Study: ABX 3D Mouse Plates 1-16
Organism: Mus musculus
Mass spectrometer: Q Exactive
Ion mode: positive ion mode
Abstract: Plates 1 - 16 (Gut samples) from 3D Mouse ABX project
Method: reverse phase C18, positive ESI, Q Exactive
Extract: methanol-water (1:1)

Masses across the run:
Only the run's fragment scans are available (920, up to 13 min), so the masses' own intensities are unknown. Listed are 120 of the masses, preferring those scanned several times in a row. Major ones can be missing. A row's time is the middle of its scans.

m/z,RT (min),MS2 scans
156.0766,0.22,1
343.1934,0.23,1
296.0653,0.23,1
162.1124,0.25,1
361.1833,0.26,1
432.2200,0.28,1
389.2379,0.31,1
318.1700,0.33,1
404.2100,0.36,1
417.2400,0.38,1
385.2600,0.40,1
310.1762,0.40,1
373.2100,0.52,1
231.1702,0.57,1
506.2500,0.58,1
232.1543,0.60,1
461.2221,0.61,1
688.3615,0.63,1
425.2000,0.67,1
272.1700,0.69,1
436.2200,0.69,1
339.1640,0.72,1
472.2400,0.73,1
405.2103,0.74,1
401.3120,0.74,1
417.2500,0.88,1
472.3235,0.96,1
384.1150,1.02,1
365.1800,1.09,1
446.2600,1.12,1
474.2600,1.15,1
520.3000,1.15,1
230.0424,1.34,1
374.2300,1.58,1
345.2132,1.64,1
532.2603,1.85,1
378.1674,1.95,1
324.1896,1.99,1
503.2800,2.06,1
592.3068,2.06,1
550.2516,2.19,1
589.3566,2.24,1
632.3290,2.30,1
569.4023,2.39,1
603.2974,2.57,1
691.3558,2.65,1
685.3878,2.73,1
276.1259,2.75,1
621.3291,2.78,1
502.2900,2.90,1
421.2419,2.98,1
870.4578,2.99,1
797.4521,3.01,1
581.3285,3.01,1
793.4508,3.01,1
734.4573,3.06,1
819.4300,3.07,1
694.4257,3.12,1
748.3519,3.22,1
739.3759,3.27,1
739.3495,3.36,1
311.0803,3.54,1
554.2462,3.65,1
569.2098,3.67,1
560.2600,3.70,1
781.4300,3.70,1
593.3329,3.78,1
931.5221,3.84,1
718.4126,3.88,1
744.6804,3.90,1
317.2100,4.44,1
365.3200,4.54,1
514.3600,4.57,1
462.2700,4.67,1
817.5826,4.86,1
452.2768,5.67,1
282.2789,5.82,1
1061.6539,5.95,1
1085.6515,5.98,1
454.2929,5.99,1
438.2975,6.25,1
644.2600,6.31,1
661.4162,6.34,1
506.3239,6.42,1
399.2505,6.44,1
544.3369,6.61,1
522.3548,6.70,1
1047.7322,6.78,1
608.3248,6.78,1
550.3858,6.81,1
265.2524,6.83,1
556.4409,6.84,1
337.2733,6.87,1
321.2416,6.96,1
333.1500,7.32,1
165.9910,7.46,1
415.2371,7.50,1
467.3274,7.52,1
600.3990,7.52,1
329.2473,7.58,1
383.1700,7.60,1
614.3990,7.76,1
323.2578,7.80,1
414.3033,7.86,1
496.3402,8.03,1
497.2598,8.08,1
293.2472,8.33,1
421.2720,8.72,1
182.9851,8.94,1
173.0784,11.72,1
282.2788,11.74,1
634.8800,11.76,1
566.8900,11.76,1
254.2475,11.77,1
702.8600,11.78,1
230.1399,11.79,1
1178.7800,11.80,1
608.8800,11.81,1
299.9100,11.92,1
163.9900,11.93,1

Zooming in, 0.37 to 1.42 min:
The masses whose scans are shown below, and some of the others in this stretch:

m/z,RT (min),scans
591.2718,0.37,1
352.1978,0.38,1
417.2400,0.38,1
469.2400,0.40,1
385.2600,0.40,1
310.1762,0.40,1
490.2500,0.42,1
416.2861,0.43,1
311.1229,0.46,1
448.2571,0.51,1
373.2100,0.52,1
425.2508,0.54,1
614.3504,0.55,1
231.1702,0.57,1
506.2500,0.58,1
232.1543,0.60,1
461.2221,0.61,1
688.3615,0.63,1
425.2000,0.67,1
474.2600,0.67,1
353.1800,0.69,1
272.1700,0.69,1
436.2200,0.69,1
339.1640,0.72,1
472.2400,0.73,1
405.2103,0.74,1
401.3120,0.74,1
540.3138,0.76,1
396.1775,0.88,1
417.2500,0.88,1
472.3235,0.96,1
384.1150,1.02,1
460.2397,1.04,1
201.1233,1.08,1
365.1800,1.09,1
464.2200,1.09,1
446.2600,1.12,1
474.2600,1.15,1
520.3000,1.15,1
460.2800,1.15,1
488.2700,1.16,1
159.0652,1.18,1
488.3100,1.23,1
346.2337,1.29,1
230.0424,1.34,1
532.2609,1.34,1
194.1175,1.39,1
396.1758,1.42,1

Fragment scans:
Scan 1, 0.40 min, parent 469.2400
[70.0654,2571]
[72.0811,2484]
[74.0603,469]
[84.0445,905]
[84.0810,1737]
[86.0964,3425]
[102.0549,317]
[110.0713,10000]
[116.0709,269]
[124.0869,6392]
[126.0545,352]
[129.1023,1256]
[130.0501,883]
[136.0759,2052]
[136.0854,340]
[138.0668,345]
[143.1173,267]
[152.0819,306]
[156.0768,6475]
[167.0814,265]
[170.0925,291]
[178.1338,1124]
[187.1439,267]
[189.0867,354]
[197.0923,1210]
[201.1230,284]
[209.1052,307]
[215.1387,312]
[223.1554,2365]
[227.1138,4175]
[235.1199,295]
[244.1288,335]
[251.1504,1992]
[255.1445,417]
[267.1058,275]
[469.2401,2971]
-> Ion formula C20H33N6O7+; adduct and structure open. Estimated probability 0.99. Likely class: Polypeptides.
Annotated peaks: 469.2401 C20H33N6O7+ precursor | 251.1504 C12H19N4O2+ | 227.1138 C9H15N4O3+ | 223.1554 C11H19N4O+ | 197.0923 C9H13N2O3+ | 178.1338 C10H16N3+ | 156.0768 C6H10N3O2+ | 136.0759 C8H10NO+ | 130.0501 C5H8NO3+ | 124.0869 C6H10N3+ | 110.0713 C5H8N3+ | 86.0964 C5H12N+ | 84.0810 C5H10N+ | 84.0445 C4H6NO+ | 74.0603 C3H8NO+ | 72.0811 C4H10N+ | 70.0654 C4H8N+

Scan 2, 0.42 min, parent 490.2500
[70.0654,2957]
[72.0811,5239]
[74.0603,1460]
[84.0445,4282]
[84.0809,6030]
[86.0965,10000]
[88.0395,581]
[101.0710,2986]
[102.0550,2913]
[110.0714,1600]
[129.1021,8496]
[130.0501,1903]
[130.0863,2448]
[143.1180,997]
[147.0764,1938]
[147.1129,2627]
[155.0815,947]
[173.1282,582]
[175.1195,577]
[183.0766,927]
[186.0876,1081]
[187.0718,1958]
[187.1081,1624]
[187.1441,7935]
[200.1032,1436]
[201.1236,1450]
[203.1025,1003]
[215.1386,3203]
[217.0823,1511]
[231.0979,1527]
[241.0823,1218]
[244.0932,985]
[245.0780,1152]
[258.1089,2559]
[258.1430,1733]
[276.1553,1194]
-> Ion C20H36N5O9+, likely [M+H]+ of C20H35N5O9; structure open. Estimated probability 0.95.
Annotated peaks: 276.1553 C11H22N3O5+ | 258.1089 C10H16N3O5+ | 244.0932 C9H14N3O5+ | 241.0823 C10H13N2O5+ | 231.0979 C9H15N2O5+ | 217.0823 C8H13N2O5+ | 215.1386 C10H19N2O3+ | 203.1025 C8H15N2O4+ | 201.1236 C9H17N2O3+ | 200.1032 C8H14N3O3+ | 187.1441 C9H19N2O2+ | 187.1081 C8H15N2O3+ | 187.0718 C7H11N2O4+ | 186.0876 C7H12N3O3+ | 183.0766 C8H11N2O3+ | 175.1195 C6H15N4O2+ | 173.1282 C8H17N2O2+ | 155.0815 C7H11N2O2+ | 147.1129 C6H15N2O2+ | 147.0764 C5H11N2O3+ | 143.1180 C7H15N2O+ | 130.0863 C6H12NO2+ | 130.0501 C5H8NO3+ | 110.0714 C5H8N3+ | 102.0550 C4H8NO2+ | 101.0710 C4H9N2O+ | 88.0395 C3H6NO2+ | 86.0965 C5H12N+ | 84.0809 C5H10N+ | 84.0445 C4H6NO+ | 74.0603 C3H8NO+ | 72.0811 C4H10N+ | 70.0654 C4H8N+

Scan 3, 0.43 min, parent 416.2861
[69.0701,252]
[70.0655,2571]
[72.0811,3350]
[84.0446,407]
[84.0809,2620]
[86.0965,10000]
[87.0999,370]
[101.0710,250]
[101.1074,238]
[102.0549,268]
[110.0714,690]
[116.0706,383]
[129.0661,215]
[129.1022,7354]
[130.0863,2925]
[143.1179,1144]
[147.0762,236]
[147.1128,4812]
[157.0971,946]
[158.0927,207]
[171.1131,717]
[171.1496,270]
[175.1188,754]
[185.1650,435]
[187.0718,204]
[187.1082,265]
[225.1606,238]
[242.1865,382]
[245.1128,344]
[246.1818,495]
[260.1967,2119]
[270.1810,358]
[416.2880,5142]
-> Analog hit: leucylvalyllysine | CC(C)CC(N)C(=O)NC(C(=O)NC(CCCCN)C(=O)O)C(C)C | [M+H]+ | delta +57.0215 | +C2H3NO. Likely C19H37N5O5, observed as [M+H]+. Treat the relationship as a lead only.
Annotated peaks: 416.2880 C19H38N5O5+ precursor | 270.1810 C13H24N3O3+ | 260.1967 C12H26N3O3+ | 246.1818 C11H24N3O3+ | 245.1128 C10H17N2O5+ | 242.1865 C12H24N3O2+ | 187.1082 C8H15N2O3+ | 187.0718 C7H11N2O4+ | 185.1650 C10H21N2O+ | 158.0927 C6H12N3O2+ | 147.1128 C6H15N2O2+ | 147.0762 C5H11N2O3+ | 143.1179 C7H15N2O+ | 130.0863 C6H12NO2+ | 129.0661 C5H9N2O2+ | 116.0706 C5H10NO2+ | 110.0714 C5H8N3+ | 102.0549 C4H8NO2+ | 101.0710 C4H9N2O+ | 86.0965 C5H12N+ | 84.0809 C5H10N+ | 84.0446 C4H6NO+ | 72.0811 C4H10N+ | 70.0655 C4H8N+

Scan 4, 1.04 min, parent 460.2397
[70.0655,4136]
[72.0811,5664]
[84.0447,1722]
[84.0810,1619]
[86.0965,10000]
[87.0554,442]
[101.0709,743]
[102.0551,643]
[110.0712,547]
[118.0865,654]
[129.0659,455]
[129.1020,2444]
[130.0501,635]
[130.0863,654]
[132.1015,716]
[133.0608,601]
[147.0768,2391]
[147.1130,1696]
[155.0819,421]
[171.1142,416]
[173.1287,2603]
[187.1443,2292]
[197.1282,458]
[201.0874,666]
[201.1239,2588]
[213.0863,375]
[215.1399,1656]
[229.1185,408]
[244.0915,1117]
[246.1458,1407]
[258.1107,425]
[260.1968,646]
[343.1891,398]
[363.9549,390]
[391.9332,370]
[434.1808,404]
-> Ion C19H34N5O8+, likely [M+H]+ of C19H33N5O8; structure open. Estimated probability 0.90.
Annotated peaks: 260.1968 C12H26N3O3+ | 246.1458 C10H20N3O4+ | 229.1185 C10H17N2O4+ | 215.1399 C10H19N2O3+ | 201.1239 C9H17N2O3+ | 201.0874 C8H13N2O4+ | 197.1282 C10H17N2O2+ | 187.1443 C9H19N2O2+ | 173.1287 C8H17N2O2+ | 155.0819 C7H11N2O2+ | 147.1130 C6H15N2O2+ | 147.0768 C5H11N2O3+ | 133.0608 C4H9N2O3+ | 132.1015 C6H14NO2+ | 130.0863 C6H12NO2+ | 130.0501 C5H8NO3+ | 129.0659 C5H9N2O2+ | 118.0865 C5H12NO2+ | 110.0712 C5H8N3+ | 102.0551 C4H8NO2+ | 101.0709 C4H9N2O+ | 87.0554 C3H7N2O+ | 86.0965 C5H12N+ | 84.0810 C5H10N+ | 84.0447 C4H6NO+ | 72.0811 C4H10N+ | 70.0655 C4H8N+

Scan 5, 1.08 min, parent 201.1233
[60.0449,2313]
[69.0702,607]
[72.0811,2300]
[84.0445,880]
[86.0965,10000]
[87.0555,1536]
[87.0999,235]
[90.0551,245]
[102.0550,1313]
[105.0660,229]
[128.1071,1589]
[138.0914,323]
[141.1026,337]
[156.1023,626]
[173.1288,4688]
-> Ion C9H17N2O3+, likely [M+H]+ of C9H16N2O3; structure open. Estimated probability 0.88.
Annotated peaks: 173.1288 C8H17N2O2+ (loss of CO) | 156.1023 C8H14NO2+ (loss of CH3NO) | 128.1071 C7H14NO+ (loss of C2H3NO2) | 102.0550 C4H8NO2+ (loss of C5H9NO) | 87.0555 C3H7N2O+ | 86.0965 C5H12N+ | 84.0445 C4H6NO+ | 72.0811 C4H10N+ | 69.0702 C5H9+ | 60.0449 C2H6NO+
Structure candidates for C9H16N2O3 [M+H]+, most likely first: Cyclo-(Ile-Ser), CCC(C)C1NC(=O)C(CO)NC1=O: 0.29 | CC(C)CC1N=C(O)C(CO)N=C1O: 0.19 | not listed: 0.52

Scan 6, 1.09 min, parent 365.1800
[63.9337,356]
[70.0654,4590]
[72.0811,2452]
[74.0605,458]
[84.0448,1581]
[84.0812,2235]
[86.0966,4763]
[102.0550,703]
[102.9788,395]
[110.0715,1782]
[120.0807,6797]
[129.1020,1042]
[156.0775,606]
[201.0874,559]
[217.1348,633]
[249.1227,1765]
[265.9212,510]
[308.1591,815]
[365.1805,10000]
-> Fragments with one fitting formula: 120.0807 C8H10N+, 110.0715 C5H8N3+, 102.0550 C4H8NO2+, 86.0966 C5H12N+, 84.0812 C5H10N+, 84.0448 C4H6NO+, 74.0605 C3H8NO+, 72.0811 C4H10N+, 70.0654 C4H8N+. No formula scored well. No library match.

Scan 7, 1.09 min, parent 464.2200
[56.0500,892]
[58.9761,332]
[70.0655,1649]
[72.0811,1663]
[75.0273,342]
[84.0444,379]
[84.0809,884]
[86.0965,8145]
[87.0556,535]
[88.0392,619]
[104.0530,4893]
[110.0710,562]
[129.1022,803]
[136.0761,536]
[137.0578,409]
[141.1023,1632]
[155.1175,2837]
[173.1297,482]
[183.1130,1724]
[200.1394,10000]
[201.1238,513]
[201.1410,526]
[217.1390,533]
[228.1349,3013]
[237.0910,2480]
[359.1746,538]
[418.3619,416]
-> Fragments with one fitting formula: 141.1023 C7H13N2O+, 136.0761 C8H10NO+, 110.0710 C5H8N3+, 88.0392 C3H6NO2+, 87.0556 C3H7N2O+, 86.0965 C5H12N+, 84.0809 C5H10N+, 72.0811 C4H10N+, 70.0655 C4H8N+, 56.0500 C3H6N+. No formula scored well. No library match.

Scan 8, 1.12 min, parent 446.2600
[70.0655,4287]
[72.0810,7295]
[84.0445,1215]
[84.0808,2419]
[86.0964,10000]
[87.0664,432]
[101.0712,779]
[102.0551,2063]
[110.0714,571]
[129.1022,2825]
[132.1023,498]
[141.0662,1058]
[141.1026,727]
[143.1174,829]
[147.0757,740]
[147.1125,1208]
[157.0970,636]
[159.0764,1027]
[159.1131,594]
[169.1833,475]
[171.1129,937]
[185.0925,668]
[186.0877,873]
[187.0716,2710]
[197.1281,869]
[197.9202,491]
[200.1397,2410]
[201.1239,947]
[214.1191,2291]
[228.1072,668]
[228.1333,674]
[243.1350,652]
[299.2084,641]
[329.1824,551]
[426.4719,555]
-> Ion C19H36N5O7+, likely [M+H]+ of C19H35N5O7; structure open. A better scan would help confirm this. Estimated probability 0.90.
Annotated peaks: 329.1824 C14H25N4O5+ | 299.2084 C14H27N4O3+ | 243.1350 C11H19N2O4+ | 228.1072 C7H18NO7+ | 214.1191 C9H16N3O3+ | 201.1239 C9H17N2O3+ | 200.1397 C9H18N3O2+ | 197.1281 C10H17N2O2+ | 187.0716 C7H11N2O4+ | 186.0877 C7H12N3O3+ | 185.0925 C8H13N2O3+ | 171.1129 C8H15N2O2+ | 159.1131 C7H15N2O2+ | 159.0764 C6H11N2O3+ | 157.0970 C7H13N2O2+ | 147.1125 C6H15N2O2+ | 147.0757 C5H11N2O3+ | 143.1174 C7H15N2O+ | 141.1026 C7H13N2O+ | 141.0662 C6H9N2O2+ | 132.1023 C6H14NO2+ | 110.0714 C5H8N3+ | 102.0551 C4H8NO2+ | 101.0712 C4H9N2O+ | 86.0964 C5H12N+ | 84.0808 C5H10N+ | 84.0445 C4H6NO+ | 72.0810 C4H10N+ | 70.0655 C4H8N+
Structure candidates for C19H35N5O7 [M+H]+, most likely first: CC(C)CC(NC(=O)C(CO)NC(=O)C(CCC(N)=O)NC(=O)C(N)C(C)C)C(=O)O (in silico): 0.08 | CCC(C)C(NC(=O)C(CO)NC(=O)C(CCC(N)=O)NC(=O)C(N)C(C)C)C(=O)O (in silico): 0.04 | not listed: 0.88

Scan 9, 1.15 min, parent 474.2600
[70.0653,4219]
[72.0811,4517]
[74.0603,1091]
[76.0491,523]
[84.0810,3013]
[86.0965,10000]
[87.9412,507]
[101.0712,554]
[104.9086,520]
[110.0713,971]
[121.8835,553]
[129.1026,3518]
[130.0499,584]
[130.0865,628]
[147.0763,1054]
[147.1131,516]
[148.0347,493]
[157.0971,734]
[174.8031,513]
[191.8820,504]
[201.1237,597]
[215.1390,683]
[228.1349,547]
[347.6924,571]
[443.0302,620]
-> Fragments with one fitting formula: 157.0971 C7H13N2O2+, 147.1131 C6H15N2O2+, 147.0763 C5H11N2O3+, 130.0865 C6H12NO2+, 130.0499 C5H8NO3+, 110.0713 C5H8N3+, 101.0712 C4H9N2O+, 86.0965 C5H12N+, 84.0810 C5H10N+, 74.0603 C3H8NO+, 72.0811 C4H10N+, 70.0653 C4H8N+. Candidate ion formulas, none certain: C25H36N3O6+, score 0.27. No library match.

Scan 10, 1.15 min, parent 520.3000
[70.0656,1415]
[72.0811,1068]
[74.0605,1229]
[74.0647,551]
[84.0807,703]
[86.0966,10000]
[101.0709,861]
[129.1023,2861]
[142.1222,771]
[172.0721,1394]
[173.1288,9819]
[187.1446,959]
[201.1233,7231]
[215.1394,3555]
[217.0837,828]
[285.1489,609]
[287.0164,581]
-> Ion C22H42N5O9+, likely [M+H]+ of C22H41N5O9; structure open. Estimated probability 0.81.
Annotated peaks: 285.1489 C18H21O3+ | 215.1394 C10H19N2O3+ | 201.1233 C9H17N2O3+ | 187.1446 C9H19N2O2+ | 173.1288 C8H17N2O2+ | 172.0721 C6H10N3O3+ | 142.1222 C8H16NO+ | 101.0709 C4H9N2O+ | 86.0966 C5H12N+ | 84.0807 C5H10N+ | 74.0605 C3H8NO+ | 72.0811 C4H10N+ | 70.0656 C4H8N+

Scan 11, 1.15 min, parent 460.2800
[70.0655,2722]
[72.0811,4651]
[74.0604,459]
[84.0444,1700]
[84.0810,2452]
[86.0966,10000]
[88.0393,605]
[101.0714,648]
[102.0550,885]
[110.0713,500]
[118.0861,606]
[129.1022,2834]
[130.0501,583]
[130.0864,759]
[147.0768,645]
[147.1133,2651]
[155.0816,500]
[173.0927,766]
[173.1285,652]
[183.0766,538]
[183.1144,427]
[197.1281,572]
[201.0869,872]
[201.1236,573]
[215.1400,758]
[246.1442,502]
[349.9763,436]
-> Tentative composition C21H44NNaO6P+. This spectrum alone may not be enough to confirm it. Estimated probability 0.62.
Annotated peaks: 130.0864 C6H12NO2+ | 130.0501 C5H8NO3+ | 118.0861 C5H12NO2+ | 102.0550 C4H8NO2+ | 88.0393 C3H6NO2+ | 86.0966 C5H12N+ | 84.0810 C5H10N+ | 84.0444 C4H6NO+ | 74.0604 C3H8NO+ | 72.0811 C4H10N+ | 70.0655 C4H8N+

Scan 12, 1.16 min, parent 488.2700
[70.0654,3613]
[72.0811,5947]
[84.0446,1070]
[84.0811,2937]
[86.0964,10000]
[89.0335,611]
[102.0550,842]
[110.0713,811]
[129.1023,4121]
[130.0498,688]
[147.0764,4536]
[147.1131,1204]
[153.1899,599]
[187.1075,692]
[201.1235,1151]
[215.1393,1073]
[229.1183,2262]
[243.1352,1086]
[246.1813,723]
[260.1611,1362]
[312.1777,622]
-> Tentative composition C21H38N5O8+. Estimated probability 0.68.
Annotated peaks: 260.1611 C11H22N3O4+ | 246.1813 C11H24N3O3+ | 229.1183 C10H17N2O4+ | 215.1393 C10H19N2O3+ | 201.1235 C9H17N2O3+ | 187.1075 C8H15N2O3+ | 147.1131 C6H15N2O2+ | 147.0764 C5H11N2O3+ | 130.0498 C5H8NO3+ | 110.0713 C5H8N3+ | 102.0550 C4H8NO2+ | 86.0964 C5H12N+ | 84.0811 C5H10N+ | 84.0446 C4H6NO+ | 72.0811 C4H10N+ | 70.0654 C4H8N+

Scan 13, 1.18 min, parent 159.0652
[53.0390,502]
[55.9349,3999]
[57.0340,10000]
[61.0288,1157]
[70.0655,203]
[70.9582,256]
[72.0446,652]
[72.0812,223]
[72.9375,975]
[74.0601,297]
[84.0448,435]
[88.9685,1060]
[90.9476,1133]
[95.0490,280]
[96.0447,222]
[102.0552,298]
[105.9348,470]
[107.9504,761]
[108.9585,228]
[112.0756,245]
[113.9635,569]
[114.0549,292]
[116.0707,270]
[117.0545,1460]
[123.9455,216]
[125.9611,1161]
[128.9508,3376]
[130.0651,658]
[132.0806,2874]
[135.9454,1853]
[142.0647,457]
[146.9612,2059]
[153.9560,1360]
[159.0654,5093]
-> Tentative composition C7H11O4+. May be an in-source fragment.

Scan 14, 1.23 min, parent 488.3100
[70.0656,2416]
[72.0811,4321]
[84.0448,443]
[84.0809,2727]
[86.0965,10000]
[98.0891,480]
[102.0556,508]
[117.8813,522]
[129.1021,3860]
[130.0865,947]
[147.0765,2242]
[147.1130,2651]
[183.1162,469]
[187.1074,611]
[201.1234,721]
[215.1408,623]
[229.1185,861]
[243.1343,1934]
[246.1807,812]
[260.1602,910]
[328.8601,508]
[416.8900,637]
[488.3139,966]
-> Ion C22H42N5O7+, likely [M+H]+ of C22H41N5O7; structure open. Estimated probability 0.85. Likely class: Polypeptides.
Annotated peaks: 488.3139 C22H42N5O7+ precursor | 260.1602 C11H22N3O4+ | 246.1807 C11H24N3O3+ | 243.1343 C11H19N2O4+ | 229.1185 C10H17N2O4+ | 201.1234 C9H17N2O3+ | 187.1074 C8H15N2O3+ | 183.1162 C14H15+ | 147.1130 C6H15N2O2+ | 147.0765 C5H11N2O3+ | 130.0865 C6H12NO2+ | 102.0556 C4H8NO2+ | 86.0965 C5H12N+ | 84.0809 C5H10N+ | 84.0448 C4H6NO+ | 72.0811 C4H10N+ | 70.0656 C4H8N+
Structure candidates for C22H41N5O7 [M+H]+, most likely first: CC(C)CC(NC(=O)C(N)CCC(=O)O)C(=O)NC(C(=O)NC(CCCCN)C(=O)O)C(C)C (in silico): 0.05 | CCC(C)C(NC(=O)C(N)CCC(=O)O)C(=O)NC(C(=O)NC(CCCCN)C(=O)O)C(C)C (in silico): 0.03 | CC(C)CC(N)C(=O)NC(CCC(=O)O)C(=O)NC(C(=O)NC(CCCCN)C(=O)O)C(C)C (in silico): 0.03 | not listed: 0.89

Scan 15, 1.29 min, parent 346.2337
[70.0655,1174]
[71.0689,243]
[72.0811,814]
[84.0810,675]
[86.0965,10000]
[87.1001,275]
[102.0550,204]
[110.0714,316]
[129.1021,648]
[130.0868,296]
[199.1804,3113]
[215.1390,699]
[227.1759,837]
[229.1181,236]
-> [M+H]+ of C16H31N3O5; a weak lead is Leu-Leu-Thr, CC(C)CC(N)C(=O)NC(CC(C)C)C(=O)NC(C(=O)O)C(C)O or something close to it. Estimated probability 0.50. Likely class: Polypeptides.
Annotated peaks: 227.1759 C12H23N2O2+ | 215.1390 C10H19N2O3+ | 199.1804 C11H23N2O+ | 86.0965 C5H12N+ | 84.0810 C5H10N+ | 72.0811 C4H10N+ | 70.0655 C4H8N+

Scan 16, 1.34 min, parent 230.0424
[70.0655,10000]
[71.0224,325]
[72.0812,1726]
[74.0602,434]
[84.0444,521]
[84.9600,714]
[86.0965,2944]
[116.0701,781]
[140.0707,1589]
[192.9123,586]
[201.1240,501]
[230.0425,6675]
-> Tentative composition C10H9NNaO4+. This ion alone may not settle the call.

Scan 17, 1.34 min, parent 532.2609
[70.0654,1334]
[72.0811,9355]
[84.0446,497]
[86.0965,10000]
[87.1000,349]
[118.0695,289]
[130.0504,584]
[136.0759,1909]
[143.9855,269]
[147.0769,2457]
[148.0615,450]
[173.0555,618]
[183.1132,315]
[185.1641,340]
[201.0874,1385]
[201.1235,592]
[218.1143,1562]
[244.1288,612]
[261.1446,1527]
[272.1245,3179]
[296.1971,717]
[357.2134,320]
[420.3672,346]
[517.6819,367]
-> Ion C22H38N5O10+, likely [M+H]+ of C22H37N5O10; structure open. A better scan would help confirm this. Estimated probability 0.75.
Annotated peaks: 296.1971 C15H26N3O3+ | 272.1245 C11H18N3O5+ | 261.1446 C11H21N2O5+ | 244.1288 C10H18N3O4+ | 218.1143 C8H16N3O4+ | 201.1235 C9H17N2O3+ | 201.0874 C8H13N2O4+ | 173.0555 C6H9N2O4+ | 148.0615 C6H6N5+ | 147.0769 C5H11N2O3+ | 136.0759 C8H10NO+ | 130.0504 C5H8NO3+ | 86.0965 C5H12N+ | 84.0446 C4H6NO+ | 72.0811 C4H10N+ | 70.0654 C4H8N+

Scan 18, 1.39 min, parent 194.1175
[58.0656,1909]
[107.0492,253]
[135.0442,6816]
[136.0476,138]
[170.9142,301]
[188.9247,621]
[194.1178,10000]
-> [M]+ of C11H16NO2; best candidate, uncertain: (4-carboxyphenyl)methyl-trimethylazanium, C[N+](C)(C)Cc1ccc(C(=O)O)cc1. Estimated probability 0.57.
Annotated peaks: 194.1178 C11H16NO2+ precursor | 135.0442 C8H7O2+ (loss of C3H9N) | 58.0656 C3H8N+
Structure candidates for C11H16NO2 [M]+, most likely first: (4-carboxyphenyl)methyl-trimethylazanium, C[N+](C)(C)Cc1ccc(C(=O)O)cc1: 0.57 | (3-carboxyphenyl)methyl-trimethylazanium, C[N+](C)(C)Cc1cccc(C(=O)O)c1: 0.06 | not listed: 0.37

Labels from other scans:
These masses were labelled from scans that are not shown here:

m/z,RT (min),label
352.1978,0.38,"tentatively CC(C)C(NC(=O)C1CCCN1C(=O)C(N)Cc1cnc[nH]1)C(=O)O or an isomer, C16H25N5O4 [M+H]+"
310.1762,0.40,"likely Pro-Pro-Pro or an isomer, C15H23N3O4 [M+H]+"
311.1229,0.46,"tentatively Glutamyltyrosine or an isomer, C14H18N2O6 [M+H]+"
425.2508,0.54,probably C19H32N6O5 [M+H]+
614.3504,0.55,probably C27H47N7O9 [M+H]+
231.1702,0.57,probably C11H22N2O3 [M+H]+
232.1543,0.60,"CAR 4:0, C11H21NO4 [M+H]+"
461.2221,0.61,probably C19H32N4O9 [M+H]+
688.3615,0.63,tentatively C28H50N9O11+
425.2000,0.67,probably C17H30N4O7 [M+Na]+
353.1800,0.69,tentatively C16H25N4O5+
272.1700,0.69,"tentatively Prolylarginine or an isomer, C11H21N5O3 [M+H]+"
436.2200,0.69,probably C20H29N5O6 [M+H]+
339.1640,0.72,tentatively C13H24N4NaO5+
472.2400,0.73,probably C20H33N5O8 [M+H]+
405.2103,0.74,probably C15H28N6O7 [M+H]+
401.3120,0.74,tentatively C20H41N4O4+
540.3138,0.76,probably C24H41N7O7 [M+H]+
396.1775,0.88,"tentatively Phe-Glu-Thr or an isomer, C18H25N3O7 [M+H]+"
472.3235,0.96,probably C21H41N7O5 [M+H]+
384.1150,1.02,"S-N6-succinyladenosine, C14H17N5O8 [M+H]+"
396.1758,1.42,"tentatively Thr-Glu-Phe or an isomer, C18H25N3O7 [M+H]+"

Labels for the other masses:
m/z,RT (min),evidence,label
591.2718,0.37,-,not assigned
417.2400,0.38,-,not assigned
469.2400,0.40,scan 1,C20H33N6O7+
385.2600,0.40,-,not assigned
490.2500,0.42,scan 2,probably C20H35N5O9 [M+H]+
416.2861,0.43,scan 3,probably C19H37N5O5 [M+H]+
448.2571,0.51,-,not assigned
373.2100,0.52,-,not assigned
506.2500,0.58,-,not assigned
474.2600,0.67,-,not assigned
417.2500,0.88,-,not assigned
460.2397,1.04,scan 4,probably C19H33N5O8 [M+H]+
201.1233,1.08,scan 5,probably C9H16N2O3 [M+H]+
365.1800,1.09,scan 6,not assigned
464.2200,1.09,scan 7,not assigned
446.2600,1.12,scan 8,probably C19H35N5O7 [M+H]+
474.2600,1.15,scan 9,not assigned
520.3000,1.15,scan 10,probably C22H41N5O9 [M+H]+
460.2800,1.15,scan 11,tentatively C21H44NNaO6P+
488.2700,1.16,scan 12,tentatively C21H38N5O8+
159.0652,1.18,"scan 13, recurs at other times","tentatively C7H11O4+ (perhaps background, or a peak's tail)"
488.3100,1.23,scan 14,probably C22H41N5O7 [M+H]+
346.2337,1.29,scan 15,"tentatively Leu-Leu-Thr or an isomer, C16H31N3O5 [M+H]+"
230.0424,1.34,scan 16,tentatively C10H9NNaO4+
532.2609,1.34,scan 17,probably C22H37N5O10 [M+H]+
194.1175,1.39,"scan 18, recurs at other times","tentatively (4-carboxyphenyl)methyl-trimethylazanium, C11H16NO2 [M]+, usually a lab contaminant (perhaps background, or a peak's tail)"